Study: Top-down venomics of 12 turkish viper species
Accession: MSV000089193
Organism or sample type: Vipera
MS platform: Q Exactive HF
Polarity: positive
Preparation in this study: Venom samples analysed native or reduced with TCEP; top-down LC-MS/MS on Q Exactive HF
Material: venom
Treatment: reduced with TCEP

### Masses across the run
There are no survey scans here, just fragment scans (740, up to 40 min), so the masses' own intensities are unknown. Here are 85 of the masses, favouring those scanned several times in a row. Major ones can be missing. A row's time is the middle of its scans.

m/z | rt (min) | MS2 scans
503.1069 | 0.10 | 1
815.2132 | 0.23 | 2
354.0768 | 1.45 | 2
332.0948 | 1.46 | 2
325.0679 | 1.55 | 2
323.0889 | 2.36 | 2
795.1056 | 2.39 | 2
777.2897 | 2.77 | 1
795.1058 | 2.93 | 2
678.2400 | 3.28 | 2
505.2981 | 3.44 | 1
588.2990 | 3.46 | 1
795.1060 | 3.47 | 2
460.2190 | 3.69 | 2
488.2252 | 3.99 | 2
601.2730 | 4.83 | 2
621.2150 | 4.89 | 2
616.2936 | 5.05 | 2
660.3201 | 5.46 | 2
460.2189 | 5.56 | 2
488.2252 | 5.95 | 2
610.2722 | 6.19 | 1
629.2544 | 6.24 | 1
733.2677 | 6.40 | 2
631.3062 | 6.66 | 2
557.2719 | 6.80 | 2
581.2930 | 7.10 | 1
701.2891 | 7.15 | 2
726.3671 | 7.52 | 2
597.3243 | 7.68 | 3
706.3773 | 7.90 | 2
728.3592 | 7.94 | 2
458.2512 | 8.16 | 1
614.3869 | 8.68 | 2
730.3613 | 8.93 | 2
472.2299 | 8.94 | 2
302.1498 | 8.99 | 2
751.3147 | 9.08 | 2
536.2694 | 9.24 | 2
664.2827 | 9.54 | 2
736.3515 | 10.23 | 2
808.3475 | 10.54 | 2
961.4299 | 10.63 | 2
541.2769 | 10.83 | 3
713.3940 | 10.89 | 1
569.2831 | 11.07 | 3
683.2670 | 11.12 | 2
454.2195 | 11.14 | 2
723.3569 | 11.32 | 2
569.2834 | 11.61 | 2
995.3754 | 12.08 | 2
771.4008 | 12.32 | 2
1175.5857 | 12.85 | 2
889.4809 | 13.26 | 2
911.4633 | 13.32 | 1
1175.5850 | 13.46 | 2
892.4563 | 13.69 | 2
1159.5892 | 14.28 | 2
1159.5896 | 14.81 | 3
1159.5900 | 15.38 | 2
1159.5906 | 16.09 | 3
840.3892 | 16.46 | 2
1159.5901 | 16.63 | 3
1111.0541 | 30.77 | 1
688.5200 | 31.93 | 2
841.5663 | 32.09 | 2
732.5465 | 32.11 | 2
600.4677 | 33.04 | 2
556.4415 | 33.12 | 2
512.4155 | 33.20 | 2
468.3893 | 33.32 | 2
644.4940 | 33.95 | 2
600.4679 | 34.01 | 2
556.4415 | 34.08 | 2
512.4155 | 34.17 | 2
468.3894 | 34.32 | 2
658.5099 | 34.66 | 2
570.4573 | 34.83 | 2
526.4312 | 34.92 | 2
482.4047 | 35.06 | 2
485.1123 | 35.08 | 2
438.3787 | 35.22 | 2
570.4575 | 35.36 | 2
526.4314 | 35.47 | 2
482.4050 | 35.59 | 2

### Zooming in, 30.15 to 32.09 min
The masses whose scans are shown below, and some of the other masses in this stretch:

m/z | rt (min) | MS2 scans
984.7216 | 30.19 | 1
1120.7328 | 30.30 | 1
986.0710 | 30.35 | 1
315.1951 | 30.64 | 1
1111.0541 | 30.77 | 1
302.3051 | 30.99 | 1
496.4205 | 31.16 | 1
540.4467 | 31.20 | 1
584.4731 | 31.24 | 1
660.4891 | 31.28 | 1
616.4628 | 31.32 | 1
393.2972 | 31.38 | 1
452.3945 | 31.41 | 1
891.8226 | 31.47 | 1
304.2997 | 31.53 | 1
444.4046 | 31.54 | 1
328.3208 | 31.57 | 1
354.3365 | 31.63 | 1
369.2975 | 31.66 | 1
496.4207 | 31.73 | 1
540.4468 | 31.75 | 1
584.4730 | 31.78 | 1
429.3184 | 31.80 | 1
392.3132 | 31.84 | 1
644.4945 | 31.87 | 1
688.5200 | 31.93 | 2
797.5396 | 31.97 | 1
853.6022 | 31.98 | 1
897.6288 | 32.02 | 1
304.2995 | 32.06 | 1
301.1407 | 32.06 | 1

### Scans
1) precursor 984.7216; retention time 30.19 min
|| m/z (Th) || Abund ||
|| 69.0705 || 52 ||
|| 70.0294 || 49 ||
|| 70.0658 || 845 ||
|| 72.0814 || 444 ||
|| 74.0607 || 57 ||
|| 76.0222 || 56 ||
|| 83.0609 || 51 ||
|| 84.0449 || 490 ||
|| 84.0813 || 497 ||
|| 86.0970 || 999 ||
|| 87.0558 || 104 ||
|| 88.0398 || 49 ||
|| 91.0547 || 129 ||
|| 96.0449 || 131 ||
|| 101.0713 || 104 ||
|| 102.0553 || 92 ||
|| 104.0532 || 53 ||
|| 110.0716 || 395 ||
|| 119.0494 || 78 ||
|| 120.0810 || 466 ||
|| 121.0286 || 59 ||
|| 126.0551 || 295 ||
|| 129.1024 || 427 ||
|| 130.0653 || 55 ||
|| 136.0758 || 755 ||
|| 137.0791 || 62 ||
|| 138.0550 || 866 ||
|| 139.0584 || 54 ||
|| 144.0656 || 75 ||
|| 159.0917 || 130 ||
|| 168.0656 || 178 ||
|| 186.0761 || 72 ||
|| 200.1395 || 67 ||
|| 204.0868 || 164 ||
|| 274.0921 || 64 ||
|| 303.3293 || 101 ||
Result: By mass alone: 168.0656 C8H10NO3+, 159.0917 C10H11N2+, 144.0656 C6H10NO3+, 138.0550 C7H8NO2+, 136.0758 C8H10NO+, 130.0653 C9H8N+, 126.0551 C6H8NO2+, 120.0810 C8H10N+, 110.0716 C5H8N3+, 102.0553 C4H8NO2+, 101.0713 C4H9N2O+, 96.0449 C5H6NO+, 91.0547 C7H7+, 87.0558 C3H7N2O+, 86.0970 C5H12N+, 84.0813 C5H10N+, 84.0449 C4H6NO+, 83.0609 C4H7N2+, 74.0607 C3H8NO+, 72.0814 C4H10N+, 70.0658 C4H8N+, 69.0705 C5H9+. Possible markers: 136.0758 (tyrosine immonium), 120.0810 (phenylalanine immonium), 110.0716 (histidine immonium).

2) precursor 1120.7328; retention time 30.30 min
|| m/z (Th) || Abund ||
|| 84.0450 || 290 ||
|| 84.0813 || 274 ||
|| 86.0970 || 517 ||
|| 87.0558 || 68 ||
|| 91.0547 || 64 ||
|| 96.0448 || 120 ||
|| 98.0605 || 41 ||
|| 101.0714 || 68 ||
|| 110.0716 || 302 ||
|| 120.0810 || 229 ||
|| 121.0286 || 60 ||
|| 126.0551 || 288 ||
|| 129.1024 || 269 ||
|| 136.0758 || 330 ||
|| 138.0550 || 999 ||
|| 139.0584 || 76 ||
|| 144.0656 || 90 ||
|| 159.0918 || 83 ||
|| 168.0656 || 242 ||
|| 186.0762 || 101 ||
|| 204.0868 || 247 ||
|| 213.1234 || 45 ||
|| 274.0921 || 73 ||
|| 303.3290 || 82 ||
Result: By mass alone: 168.0656 C8H10NO3+, 159.0918 C10H11N2+, 144.0656 C6H10NO3+, 138.0550 C7H8NO2+, 136.0758 C8H10NO+, 126.0551 C6H8NO2+, 120.0810 C8H10N+, 110.0716 C5H8N3+, 101.0714 C4H9N2O+, 96.0448 C5H6NO+, 91.0547 C7H7+, 87.0558 C3H7N2O+, 86.0970 C5H12N+, 84.0813 C5H10N+, 84.0450 C4H6NO+. Possible markers: 136.0758 (tyrosine immonium), 120.0810 (phenylalanine immonium), 110.0716 (histidine immonium).

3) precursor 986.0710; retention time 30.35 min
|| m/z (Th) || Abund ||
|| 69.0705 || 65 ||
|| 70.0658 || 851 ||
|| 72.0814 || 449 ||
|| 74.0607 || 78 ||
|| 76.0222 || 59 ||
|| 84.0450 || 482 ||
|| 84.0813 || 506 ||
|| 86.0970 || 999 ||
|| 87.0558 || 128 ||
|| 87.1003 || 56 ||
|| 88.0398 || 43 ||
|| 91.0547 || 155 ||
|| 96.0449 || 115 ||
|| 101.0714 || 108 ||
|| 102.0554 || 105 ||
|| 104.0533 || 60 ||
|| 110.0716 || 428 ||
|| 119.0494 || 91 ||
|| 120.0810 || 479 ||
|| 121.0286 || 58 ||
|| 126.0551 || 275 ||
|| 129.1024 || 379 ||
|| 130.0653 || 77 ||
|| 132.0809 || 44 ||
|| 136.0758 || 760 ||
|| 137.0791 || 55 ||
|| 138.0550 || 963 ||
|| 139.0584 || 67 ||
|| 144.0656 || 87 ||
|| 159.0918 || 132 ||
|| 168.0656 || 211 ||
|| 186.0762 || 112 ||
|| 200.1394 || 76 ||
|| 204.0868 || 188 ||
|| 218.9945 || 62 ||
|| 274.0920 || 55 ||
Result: By mass alone: 168.0656 C8H10NO3+, 159.0918 C10H11N2+, 144.0656 C6H10NO3+, 138.0550 C7H8NO2+, 136.0758 C8H10NO+, 130.0653 C9H8N+, 126.0551 C6H8NO2+, 120.0810 C8H10N+, 110.0716 C5H8N3+, 102.0554 C4H8NO2+, 101.0714 C4H9N2O+, 96.0449 C5H6NO+, 91.0547 C7H7+, 87.0558 C3H7N2O+, 86.0970 C5H12N+, 84.0813 C5H10N+, 84.0450 C4H6NO+, 74.0607 C3H8NO+, 72.0814 C4H10N+, 70.0658 C4H8N+, 69.0705 C5H9+. Possible markers: 136.0758 (tyrosine immonium), 120.0810 (phenylalanine immonium), 110.0716 (histidine immonium).

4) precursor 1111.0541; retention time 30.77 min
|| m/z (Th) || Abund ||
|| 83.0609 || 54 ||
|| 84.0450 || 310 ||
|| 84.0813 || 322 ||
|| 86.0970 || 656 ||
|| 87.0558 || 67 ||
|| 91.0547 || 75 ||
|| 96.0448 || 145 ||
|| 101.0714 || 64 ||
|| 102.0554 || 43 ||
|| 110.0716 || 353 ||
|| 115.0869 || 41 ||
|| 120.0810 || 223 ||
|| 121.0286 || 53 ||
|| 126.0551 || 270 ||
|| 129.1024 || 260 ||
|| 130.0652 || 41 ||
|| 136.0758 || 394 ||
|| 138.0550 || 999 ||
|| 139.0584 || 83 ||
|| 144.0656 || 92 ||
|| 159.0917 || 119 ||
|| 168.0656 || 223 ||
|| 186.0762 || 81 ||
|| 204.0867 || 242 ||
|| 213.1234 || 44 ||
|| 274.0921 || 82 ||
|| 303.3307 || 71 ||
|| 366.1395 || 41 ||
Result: By mass alone: 168.0656 C8H10NO3+, 159.0917 C10H11N2+, 144.0656 C6H10NO3+, 138.0550 C7H8NO2+, 136.0758 C8H10NO+, 126.0551 C6H8NO2+, 120.0810 C8H10N+, 110.0716 C5H8N3+, 101.0714 C4H9N2O+, 96.0448 C5H6NO+, 91.0547 C7H7+, 87.0558 C3H7N2O+, 86.0970 C5H12N+, 84.0813 C5H10N+, 84.0450 C4H6NO+, 83.0609 C4H7N2+. Possible markers: 136.0758 (tyrosine immonium), 120.0810 (phenylalanine immonium), 110.0716 (histidine immonium).

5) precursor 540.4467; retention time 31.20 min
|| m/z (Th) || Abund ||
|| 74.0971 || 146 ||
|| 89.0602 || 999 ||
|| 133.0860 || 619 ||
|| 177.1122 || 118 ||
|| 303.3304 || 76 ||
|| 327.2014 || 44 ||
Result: Likely formula C28H58O8 ([M+NH4]+, ion C28H62NO8+).
Peak formulas, by exact mass:
- m/z 327.2014 C14H31O8+
Candidates for C28H58O8 [M+NH4]+, with the chance of each:
- CCCCCCCCCCCCCCOCCOCCOCCOCCOCCOCCOCCO (25%)
- CCCCCCCCCCCCC(C)OCCOCCOCCOCCOCCOCCOCCO (in silico) (8%)
- other (67%)

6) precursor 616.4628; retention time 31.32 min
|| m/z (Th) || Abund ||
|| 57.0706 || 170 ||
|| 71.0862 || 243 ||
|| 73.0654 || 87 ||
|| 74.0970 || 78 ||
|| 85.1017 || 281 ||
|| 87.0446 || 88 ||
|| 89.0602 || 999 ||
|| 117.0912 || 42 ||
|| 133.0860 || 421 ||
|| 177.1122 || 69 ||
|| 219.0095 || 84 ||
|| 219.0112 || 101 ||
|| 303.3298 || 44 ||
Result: The ion is C30H66NO11+.
Peak formulas, by exact mass:
- m/z 57.0706 C4H9+
- m/z 71.0862 C5H11+
- m/z 73.0654 C4H9O+
- m/z 85.1017 C6H13+
- m/z 87.0446 C4H7O2+
- m/z 89.0602 C4H9O2+
- m/z 117.0912 C6H13O2+
- m/z 133.0860 C6H13O3+
- m/z 177.1122 C8H17O4+

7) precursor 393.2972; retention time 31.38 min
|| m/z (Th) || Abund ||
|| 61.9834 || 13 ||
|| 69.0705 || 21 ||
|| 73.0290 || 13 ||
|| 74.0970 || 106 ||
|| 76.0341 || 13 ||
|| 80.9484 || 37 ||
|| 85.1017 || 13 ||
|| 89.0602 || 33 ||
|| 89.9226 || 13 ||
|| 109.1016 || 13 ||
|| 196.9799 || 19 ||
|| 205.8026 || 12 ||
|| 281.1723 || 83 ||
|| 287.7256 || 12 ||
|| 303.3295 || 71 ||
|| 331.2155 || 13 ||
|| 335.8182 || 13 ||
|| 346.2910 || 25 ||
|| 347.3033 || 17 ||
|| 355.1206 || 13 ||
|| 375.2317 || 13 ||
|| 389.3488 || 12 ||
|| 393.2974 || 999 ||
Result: Ion formula probably C22H42NaO4+. The call may need more than this one scan.

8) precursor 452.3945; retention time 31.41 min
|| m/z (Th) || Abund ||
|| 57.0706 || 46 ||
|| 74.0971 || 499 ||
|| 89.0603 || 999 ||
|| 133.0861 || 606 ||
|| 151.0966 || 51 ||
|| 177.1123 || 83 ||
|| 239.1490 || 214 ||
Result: The ion is C24H54NO6+.
Peak formulas, by exact mass:
- m/z 57.0706 C4H9+
- m/z 151.0966 C6H15O4+
- m/z 239.1490 C10H23O6+

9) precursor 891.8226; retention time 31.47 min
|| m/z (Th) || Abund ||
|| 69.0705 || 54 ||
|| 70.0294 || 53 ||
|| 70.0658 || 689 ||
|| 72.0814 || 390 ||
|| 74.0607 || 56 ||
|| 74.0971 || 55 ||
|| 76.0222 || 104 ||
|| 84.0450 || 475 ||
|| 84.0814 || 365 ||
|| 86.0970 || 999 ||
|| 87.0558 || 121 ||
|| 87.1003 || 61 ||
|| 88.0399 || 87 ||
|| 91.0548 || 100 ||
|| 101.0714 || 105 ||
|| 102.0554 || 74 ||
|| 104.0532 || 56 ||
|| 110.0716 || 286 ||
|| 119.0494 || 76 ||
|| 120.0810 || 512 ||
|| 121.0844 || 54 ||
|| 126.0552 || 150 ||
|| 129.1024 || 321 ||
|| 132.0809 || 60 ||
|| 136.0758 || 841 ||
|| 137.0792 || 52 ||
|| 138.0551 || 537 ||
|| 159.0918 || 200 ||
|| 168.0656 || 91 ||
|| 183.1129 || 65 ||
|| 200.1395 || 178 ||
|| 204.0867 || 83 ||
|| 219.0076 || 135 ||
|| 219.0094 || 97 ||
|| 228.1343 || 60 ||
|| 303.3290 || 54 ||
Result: By mass alone: 168.0656 C8H10NO3+, 159.0918 C10H11N2+, 138.0551 C7H8NO2+, 136.0758 C8H10NO+, 132.0809 C9H10N+, 126.0552 C6H8NO2+, 120.0810 C8H10N+, 110.0716 C5H8N3+, 102.0554 C4H8NO2+, 101.0714 C4H9N2O+, 91.0548 C7H7+, 88.0399 C3H6NO2+, 87.0558 C3H7N2O+, 86.0970 C5H12N+, 84.0814 C5H10N+, 84.0450 C4H6NO+, 74.0971 C4H12N+, 74.0607 C3H8NO+, 72.0814 C4H10N+, 70.0658 C4H8N+, 70.0294 C3H4NO+, 69.0705 C5H9+. Possible markers: 159.0918 (tryptophan immonium), 136.0758 (tyrosine immonium), 120.0810 (phenylalanine immonium).

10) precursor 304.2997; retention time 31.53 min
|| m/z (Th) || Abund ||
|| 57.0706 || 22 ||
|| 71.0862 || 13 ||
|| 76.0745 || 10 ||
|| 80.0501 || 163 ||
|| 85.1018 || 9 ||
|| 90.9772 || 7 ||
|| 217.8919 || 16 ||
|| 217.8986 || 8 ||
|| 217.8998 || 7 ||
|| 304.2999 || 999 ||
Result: [M]+ of C21H38N: Cetylpyridinium, CCCCCCCCCCCCCCCC[n+]1ccccc1, or an isomer much like it.
Peak formulas, by exact mass:
- m/z 57.0706 C4H9+
- m/z 71.0862 C5H11+
- m/z 80.0501 C5H6N+
- m/z 85.1018 C6H13+
- m/z 304.2999 precursor

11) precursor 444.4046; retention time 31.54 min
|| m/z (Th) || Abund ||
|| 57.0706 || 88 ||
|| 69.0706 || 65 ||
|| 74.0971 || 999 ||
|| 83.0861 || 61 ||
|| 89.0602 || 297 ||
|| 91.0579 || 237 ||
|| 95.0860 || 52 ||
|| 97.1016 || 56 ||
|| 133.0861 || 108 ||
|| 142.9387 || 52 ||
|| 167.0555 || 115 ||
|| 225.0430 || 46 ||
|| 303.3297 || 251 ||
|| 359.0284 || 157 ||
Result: By mass alone: 133.0861 C6H13O3+, 97.1016 C7H13+, 95.0860 C7H11+, 89.0602 C4H9O2+, 83.0861 C6H11+, 74.0971 C4H12N+, 69.0706 C5H9+. Possible markers: 89.0602 (polyethylene glycol unit).

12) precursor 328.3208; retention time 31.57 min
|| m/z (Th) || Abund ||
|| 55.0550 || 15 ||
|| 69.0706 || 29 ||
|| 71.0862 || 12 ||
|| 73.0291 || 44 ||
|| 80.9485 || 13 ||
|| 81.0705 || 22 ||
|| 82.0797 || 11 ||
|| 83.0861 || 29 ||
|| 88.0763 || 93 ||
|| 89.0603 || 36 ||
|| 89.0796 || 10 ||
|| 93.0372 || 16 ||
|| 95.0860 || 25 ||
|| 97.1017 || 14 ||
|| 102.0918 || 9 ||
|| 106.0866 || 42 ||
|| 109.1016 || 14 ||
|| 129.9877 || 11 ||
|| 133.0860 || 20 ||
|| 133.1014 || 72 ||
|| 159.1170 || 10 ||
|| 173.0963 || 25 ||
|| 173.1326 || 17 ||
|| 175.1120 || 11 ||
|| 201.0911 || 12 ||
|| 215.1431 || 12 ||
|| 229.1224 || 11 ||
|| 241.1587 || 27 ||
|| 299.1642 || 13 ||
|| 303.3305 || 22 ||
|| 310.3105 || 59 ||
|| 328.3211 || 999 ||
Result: The ion is C20H42NO2+.
Peak formulas, by exact mass:
- m/z 55.0550 C4H7+
- m/z 69.0706 C5H9+
- m/z 71.0862 C5H11+
- m/z 73.0291 C3H5O2+
- m/z 81.0705 C6H9+
- m/z 83.0861 C6H11+
- m/z 95.0860 C7H11+
- m/z 97.1017 C7H13+
- m/z 109.1016 C8H13+
- m/z 133.1014 C10H13+
- m/z 310.3105 C20H40NO+ (loss of H2O)
- m/z 328.3211 precursor

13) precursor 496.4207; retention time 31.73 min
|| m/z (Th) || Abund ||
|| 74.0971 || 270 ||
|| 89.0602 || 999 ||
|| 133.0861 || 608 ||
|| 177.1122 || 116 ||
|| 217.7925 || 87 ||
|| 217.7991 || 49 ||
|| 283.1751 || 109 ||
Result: The ion is C26H58NO7+.
Peak formulas, by exact mass:
- m/z 283.1751 C12H27O7+

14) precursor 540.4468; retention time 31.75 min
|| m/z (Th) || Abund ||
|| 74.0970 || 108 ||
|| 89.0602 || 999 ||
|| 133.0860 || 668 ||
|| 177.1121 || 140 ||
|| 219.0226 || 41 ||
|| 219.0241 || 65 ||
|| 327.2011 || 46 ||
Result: Likely formula C28H58O8 ([M+NH4]+, ion C28H62NO8+).
Candidates for C28H58O8 [M+NH4]+, with the chance of each:
- CCCCCCCCCCCCCCOCCOCCOCCOCCOCCOCCOCCO (25%)
- CCCCCCCCCCCCC(C)OCCOCCOCCOCCOCCOCCOCCO (in silico) (8%)
- other (67%)

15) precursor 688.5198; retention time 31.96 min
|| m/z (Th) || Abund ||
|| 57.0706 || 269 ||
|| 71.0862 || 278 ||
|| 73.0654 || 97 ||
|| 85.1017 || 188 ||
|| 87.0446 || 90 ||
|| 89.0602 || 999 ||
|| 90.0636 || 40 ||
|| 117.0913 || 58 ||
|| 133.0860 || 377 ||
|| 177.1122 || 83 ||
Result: Likely formula C34H70O12 ([M+NH4]+, ion C34H74NO12+). Class: Organooxygen compounds.
Peak formulas, by exact mass:
- m/z 57.0706 C4H9+
- m/z 71.0862 C5H11+
- m/z 73.0654 C4H9O+
- m/z 85.1017 C6H13+
- m/z 87.0446 C4H7O2+
- m/z 89.0602 C4H9O2+
- m/z 117.0913 C6H13O2+
- m/z 133.0860 C6H13O3+
- m/z 177.1122 C8H17O4+
Candidates for C34H70O12 [M+NH4]+, with the chance of each:
- CCCCCCCCCCCCOCCOCCOCCOCCOCCOCCOCCOCCOCCOCCOCCO (52%)
- other (48%)

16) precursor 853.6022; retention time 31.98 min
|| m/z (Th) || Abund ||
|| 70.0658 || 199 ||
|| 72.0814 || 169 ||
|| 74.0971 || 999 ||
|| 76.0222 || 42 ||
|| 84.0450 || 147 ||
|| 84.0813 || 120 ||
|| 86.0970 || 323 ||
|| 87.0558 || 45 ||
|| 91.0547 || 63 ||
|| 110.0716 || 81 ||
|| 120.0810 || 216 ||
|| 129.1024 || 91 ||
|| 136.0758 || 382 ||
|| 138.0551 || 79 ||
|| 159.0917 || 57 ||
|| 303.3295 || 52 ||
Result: By mass alone: 159.0917 C10H11N2+, 138.0551 C7H8NO2+, 136.0758 C8H10NO+, 120.0810 C8H10N+, 110.0716 C5H8N3+, 91.0547 C7H7+, 86.0970 C5H12N+, 84.0813 C5H10N+, 84.0450 C4H6NO+, 74.0971 C4H12N+, 72.0814 C4H10N+, 70.0658 C4H8N+. Possible markers: 136.0758 (tyrosine immonium), 120.0810 (phenylalanine immonium), 86.0970 (leucine or isoleucine immonium).

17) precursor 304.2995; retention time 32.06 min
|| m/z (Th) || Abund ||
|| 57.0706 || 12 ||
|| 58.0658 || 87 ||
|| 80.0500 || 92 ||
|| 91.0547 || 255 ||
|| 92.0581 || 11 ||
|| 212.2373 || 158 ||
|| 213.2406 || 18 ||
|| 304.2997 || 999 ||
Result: The ion is C21H38N+.
Peak formulas, by exact mass:
- m/z 57.0706 C4H9+
- m/z 58.0658 C3H8N+
- m/z 80.0500 C5H6N+
- m/z 91.0547 C7H7+
- m/z 212.2373 C14H30N+ (loss of C7H8)
- m/z 304.2997 precursor

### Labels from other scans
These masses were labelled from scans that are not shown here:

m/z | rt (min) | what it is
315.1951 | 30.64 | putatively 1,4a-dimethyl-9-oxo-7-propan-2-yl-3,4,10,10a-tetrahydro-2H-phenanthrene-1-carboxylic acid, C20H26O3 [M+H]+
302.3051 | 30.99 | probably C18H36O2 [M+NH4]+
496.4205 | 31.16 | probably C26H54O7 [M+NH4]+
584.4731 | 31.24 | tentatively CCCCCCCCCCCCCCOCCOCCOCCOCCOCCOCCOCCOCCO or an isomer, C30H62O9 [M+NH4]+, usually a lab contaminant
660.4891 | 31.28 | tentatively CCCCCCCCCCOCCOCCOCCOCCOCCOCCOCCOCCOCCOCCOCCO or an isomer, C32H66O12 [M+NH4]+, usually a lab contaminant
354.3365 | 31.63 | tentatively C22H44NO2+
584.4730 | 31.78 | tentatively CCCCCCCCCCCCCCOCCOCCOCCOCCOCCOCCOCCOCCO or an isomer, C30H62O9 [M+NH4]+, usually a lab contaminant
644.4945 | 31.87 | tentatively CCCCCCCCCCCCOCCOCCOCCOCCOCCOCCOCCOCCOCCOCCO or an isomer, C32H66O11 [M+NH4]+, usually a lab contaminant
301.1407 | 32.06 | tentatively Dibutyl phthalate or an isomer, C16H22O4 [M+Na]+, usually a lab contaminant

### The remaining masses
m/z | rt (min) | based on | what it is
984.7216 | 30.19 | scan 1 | not assigned
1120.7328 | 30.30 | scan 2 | not assigned
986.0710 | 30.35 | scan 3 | not assigned
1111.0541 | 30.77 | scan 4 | not assigned
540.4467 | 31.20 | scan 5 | probably C28H58O8 [M+NH4]+
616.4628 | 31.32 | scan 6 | C30H66NO11+
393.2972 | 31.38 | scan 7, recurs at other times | tentatively C22H42NaO4+ (perhaps background, or a peak's tail)
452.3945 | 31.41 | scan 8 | C24H54NO6+
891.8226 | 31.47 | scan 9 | not assigned
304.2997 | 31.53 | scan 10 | Cetylpyridinium or an isomer, C21H38N [M]+, usually a lab contaminant
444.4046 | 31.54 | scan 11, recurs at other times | not assigned (perhaps background, or a peak's tail)
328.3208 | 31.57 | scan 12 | C20H42NO2+
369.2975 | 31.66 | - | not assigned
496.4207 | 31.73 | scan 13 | C26H58NO7+
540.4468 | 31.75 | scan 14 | probably C28H58O8 [M+NH4]+
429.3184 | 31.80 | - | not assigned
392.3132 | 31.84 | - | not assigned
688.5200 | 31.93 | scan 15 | probably C34H70O12 [M+NH4]+, in a PEG-type series, so probably a contaminant
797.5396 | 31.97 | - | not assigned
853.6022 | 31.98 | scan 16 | not assigned
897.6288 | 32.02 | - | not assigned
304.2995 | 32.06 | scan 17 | C21H38N+